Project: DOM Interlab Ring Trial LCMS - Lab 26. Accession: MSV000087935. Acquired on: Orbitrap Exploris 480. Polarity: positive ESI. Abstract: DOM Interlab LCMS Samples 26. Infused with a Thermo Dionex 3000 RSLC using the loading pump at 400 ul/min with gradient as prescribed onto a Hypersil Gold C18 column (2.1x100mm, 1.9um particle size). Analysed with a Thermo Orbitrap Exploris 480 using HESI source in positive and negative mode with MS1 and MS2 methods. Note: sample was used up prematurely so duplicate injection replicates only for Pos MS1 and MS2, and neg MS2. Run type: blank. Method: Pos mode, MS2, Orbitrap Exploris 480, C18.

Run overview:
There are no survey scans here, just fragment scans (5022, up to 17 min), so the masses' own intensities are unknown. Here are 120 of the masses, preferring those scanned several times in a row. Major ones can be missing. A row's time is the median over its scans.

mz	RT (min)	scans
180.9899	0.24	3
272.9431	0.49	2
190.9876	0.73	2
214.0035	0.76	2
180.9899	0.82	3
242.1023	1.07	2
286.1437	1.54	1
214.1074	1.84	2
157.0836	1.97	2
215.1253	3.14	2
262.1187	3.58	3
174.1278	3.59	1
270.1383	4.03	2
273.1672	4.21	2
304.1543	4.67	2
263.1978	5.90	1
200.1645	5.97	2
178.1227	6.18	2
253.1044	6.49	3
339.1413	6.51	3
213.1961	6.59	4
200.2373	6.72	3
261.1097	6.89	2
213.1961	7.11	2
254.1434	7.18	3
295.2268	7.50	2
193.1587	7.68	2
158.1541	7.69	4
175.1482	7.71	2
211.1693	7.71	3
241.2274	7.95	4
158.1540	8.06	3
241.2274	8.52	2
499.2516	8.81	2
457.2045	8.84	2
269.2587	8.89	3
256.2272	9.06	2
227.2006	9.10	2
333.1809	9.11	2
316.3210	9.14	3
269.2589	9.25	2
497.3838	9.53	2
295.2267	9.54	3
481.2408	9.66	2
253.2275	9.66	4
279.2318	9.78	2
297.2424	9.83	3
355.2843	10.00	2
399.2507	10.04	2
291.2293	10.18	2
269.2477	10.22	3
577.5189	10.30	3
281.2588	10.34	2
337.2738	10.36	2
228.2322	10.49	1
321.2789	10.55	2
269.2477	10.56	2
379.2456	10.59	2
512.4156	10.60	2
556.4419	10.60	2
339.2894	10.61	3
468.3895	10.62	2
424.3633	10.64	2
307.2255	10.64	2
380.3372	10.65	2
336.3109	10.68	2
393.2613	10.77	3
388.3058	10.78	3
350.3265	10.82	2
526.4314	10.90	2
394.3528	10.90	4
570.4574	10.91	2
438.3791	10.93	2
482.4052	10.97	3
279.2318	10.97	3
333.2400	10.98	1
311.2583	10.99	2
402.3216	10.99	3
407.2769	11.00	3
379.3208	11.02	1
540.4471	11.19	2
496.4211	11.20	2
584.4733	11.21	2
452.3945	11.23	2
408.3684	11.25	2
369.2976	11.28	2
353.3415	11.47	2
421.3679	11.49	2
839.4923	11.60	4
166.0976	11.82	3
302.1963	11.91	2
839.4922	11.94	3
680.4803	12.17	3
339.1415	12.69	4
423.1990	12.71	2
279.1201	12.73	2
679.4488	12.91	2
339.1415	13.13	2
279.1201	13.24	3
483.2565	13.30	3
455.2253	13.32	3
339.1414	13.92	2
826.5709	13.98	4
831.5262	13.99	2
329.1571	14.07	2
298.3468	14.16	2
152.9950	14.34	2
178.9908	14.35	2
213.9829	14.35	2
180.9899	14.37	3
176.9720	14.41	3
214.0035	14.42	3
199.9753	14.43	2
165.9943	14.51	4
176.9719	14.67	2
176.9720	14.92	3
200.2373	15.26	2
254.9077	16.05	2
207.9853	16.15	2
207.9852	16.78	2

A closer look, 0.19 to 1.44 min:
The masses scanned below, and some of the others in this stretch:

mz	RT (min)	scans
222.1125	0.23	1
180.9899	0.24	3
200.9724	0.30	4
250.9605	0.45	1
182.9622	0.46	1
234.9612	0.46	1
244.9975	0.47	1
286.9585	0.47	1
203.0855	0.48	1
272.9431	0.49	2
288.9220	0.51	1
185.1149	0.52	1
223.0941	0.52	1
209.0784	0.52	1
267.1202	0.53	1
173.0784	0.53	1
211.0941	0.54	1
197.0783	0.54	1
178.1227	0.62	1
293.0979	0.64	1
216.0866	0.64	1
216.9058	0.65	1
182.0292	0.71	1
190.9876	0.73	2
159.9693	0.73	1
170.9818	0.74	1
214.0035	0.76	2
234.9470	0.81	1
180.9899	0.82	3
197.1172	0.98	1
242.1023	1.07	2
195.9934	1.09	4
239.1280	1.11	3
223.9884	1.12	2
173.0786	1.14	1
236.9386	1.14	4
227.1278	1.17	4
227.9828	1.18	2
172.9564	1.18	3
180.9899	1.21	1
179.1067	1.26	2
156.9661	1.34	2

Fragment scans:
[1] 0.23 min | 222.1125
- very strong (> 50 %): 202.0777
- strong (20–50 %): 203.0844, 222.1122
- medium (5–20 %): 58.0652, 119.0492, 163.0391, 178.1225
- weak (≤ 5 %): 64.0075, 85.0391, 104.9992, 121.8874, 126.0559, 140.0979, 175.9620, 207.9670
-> Ion formula probably C12H16NO3+. The call may need more than this one scan. Much of the strong signal is not assigned to this ion.

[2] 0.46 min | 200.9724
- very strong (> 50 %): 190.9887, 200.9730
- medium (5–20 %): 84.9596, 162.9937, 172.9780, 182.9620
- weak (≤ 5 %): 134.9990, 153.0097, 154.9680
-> Probably not a sample metabolite as such: calcium adduct ion, CaC8H3NO3+. Confidence 0.93.

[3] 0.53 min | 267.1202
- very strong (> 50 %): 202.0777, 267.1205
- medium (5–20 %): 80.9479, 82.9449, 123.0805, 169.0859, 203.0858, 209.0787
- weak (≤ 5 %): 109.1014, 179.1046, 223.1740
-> Ion formula probably C12H20NaO5+. Much of the strong signal is not assigned to this ion.

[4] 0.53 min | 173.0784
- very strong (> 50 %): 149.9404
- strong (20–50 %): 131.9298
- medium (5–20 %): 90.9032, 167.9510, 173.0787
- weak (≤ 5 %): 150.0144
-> Ion formula probably C6H14NaO4+. Much of the strong signal is not assigned to this ion.

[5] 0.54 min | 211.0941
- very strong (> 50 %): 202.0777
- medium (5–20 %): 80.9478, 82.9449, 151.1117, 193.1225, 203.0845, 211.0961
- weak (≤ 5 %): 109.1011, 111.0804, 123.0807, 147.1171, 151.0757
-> Ion formula probably C9H16NaO4+. This ion alone may not settle the call. Much of the strong signal is not assigned to this ion.

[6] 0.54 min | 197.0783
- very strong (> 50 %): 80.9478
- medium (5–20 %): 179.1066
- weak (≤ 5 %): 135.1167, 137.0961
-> Ion formula probably C8H14NaO4+. This ion alone may not settle the call. Much of the strong signal is not assigned to this ion.

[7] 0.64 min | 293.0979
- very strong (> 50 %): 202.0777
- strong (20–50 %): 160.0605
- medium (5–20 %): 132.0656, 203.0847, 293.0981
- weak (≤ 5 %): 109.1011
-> Ion formula probably C10H17N2O8+.

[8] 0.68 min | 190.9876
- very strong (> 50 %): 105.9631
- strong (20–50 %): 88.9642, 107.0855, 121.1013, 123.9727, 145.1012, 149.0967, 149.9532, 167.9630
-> Reads as inorganic or metal-containing ion. Confidence 0.80.

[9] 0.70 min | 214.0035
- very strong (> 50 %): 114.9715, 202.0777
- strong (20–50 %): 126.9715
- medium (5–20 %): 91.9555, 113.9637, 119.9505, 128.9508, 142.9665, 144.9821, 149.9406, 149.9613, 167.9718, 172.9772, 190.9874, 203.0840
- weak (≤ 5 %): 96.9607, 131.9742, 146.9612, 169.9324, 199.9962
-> Reads as inorganic or metal-containing ion. Confidence 0.80.

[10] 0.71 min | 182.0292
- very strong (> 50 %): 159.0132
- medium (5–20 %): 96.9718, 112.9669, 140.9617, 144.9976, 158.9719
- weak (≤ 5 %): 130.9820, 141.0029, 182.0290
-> Reads as inorganic or metal-containing ion. Confidence 0.80.

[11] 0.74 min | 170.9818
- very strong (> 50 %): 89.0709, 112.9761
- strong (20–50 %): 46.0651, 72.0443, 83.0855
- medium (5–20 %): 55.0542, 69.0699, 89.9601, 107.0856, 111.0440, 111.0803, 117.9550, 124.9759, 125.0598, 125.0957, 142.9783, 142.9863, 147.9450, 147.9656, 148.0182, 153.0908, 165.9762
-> Precursor loses CH2O2 to 124.9759.

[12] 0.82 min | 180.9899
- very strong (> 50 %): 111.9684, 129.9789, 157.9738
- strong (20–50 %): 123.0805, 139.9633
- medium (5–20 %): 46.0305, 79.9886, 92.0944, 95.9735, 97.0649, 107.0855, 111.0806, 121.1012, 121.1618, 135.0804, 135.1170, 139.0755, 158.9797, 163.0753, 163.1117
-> No confident match or formula.

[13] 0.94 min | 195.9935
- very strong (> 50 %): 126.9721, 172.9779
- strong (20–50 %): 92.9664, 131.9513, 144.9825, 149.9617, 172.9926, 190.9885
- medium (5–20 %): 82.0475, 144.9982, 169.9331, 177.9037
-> Reads as inorganic or metal-containing ion. Confidence 0.80.

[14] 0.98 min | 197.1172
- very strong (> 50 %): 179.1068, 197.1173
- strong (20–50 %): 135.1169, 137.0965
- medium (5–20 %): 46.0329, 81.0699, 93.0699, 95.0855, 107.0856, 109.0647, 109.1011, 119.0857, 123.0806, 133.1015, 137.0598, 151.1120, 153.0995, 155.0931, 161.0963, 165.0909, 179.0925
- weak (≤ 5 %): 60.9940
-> Tentatively Loliolide, CC1(C)CC(O)CC2(C)OC(=O)C=C12 or a related isomer (C11H16O3, [M+H]+). Confidence 0.70.
Candidates for C11H16O3 [M+H]+, with the chance of each: Loliolide, CC1(C)CC(O)CC2(C)OC(=O)C=C12: 39%; none of these: 61%
Fragment ions: 197.1173 C11H17O3+ (precursor); 179.1068 C11H15O2+; 165.0909 C10H13O2+; 161.0963 C11H13O+; 151.1120 C10H15O+; 137.0965 C9H13O+; 137.0598 C8H9O2+; 135.1169 C10H15+; 133.1015 C10H13+; 119.0857 C9H11+; 109.1011 C8H13+; 109.0647 C7H9O+; 107.0856 C8H11+; 95.0855 C7H11+; 93.0699 C7H9+; 81.0699 C6H9+

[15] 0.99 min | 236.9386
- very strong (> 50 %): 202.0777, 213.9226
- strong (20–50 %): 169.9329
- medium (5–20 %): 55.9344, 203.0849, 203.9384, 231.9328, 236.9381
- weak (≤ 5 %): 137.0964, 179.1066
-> Reads as inorganic or metal-containing ion. Confidence 0.80.

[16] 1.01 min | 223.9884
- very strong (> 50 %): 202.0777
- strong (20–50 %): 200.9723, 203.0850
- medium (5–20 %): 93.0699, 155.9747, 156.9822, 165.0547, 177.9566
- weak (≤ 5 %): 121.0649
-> Reads as metal adduct ion. Confidence 0.80.

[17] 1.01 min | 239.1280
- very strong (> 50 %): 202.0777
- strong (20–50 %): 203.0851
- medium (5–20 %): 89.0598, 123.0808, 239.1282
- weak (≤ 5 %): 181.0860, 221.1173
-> Ion formula probably C13H19O4+. The call may need more than this one scan. Much of the strong signal is not assigned to this ion.

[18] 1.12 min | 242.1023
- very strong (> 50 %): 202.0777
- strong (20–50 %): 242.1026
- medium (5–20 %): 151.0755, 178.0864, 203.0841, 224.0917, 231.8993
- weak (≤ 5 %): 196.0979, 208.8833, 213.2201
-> Ion formula probably C11H16NO5+. This ion alone may not settle the call. Much of the strong signal is not assigned to this ion.

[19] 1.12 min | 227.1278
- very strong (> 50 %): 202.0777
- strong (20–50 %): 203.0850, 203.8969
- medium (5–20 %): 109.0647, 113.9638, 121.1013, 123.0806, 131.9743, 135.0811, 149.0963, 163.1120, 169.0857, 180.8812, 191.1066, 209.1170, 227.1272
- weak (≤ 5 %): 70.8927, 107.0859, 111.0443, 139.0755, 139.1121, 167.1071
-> C12H19O4+; most likely C12H18O4 as [M+H]+. No structure assigned. Much of the strong signal is not assigned to this ion.

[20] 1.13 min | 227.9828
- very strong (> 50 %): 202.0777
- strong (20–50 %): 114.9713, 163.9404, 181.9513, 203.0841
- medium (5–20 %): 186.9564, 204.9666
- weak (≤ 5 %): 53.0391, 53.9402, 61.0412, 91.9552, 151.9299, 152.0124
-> Reads as inorganic or metal-containing ion. Confidence 0.80.

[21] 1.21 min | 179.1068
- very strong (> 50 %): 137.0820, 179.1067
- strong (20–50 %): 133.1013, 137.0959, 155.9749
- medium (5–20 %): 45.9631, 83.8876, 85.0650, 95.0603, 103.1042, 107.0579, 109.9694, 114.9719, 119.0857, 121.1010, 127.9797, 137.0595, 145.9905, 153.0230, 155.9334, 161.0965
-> Ion formula C11H15O2+; adduct and structure open.

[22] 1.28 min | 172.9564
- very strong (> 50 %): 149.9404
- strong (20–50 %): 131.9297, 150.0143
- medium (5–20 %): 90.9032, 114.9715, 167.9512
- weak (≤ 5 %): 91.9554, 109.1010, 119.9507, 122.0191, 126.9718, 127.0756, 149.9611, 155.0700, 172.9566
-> Reads as inorganic or metal-containing ion. Confidence 0.80.

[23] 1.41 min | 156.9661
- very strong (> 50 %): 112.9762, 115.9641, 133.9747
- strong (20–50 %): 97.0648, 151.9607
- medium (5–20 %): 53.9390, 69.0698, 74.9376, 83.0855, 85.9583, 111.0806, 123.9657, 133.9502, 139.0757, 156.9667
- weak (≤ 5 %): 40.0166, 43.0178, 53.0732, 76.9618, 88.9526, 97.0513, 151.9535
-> Reads as inorganic or metal-containing ion. Confidence 0.80.

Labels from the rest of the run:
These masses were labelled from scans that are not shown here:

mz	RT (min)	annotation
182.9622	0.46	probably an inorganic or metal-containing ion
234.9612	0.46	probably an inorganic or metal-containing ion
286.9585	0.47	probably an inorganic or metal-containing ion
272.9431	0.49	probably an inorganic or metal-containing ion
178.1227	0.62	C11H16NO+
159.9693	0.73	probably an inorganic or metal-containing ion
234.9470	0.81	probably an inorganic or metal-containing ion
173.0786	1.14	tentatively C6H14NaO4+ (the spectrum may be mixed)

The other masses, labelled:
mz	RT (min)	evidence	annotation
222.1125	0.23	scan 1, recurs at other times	tentatively C12H16NO3+ (the spectrum may be mixed) (perhaps background, or a peak's tail)
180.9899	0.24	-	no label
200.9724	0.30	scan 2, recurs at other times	probably a calcium adduct ion (perhaps background, or a peak's tail)
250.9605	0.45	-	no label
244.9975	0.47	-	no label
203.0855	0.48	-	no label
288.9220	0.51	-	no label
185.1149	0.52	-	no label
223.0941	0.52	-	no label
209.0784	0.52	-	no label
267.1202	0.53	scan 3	tentatively C12H20NaO5+ (the spectrum may be mixed)
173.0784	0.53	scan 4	tentatively C6H14NaO4+ (the spectrum may be mixed)
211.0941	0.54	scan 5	tentatively C9H16NaO4+ (the spectrum may be mixed)
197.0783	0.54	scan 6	tentatively C8H14NaO4+ (the spectrum may be mixed)
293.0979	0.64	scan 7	tentatively C10H17N2O8+
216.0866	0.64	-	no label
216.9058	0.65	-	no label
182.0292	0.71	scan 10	probably an inorganic or metal-containing ion
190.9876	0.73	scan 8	probably an inorganic or metal-containing ion
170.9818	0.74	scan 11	no label
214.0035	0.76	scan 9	probably an inorganic or metal-containing ion
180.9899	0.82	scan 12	no label
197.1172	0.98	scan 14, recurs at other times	tentatively Loliolide or an isomer, C11H16O3 [M+H]+ (perhaps background, or a peak's tail)
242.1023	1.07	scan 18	tentatively C11H16NO5+ (the spectrum may be mixed)
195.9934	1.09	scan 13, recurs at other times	probably an inorganic or metal-containing ion (perhaps background, or a peak's tail)
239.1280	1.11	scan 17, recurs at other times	tentatively C13H19O4+ (the spectrum may be mixed) (perhaps background, or a peak's tail)
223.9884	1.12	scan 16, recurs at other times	probably a metal adduct ion (perhaps background, or a peak's tail)
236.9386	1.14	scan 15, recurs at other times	probably an inorganic or metal-containing ion (perhaps background, or a peak's tail)
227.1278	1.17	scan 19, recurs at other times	probably C12H18O4 [M+H]+ (the spectrum may be mixed) (perhaps background, or a peak's tail)
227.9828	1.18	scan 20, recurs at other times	probably an inorganic or metal-containing ion (perhaps background, or a peak's tail)
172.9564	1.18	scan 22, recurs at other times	probably an inorganic or metal-containing ion (perhaps background, or a peak's tail)
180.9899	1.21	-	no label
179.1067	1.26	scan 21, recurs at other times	probably C11H15O2+ (perhaps background, or a peak's tail)
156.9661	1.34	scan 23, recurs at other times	probably an inorganic or metal-containing ion (perhaps background, or a peak's tail)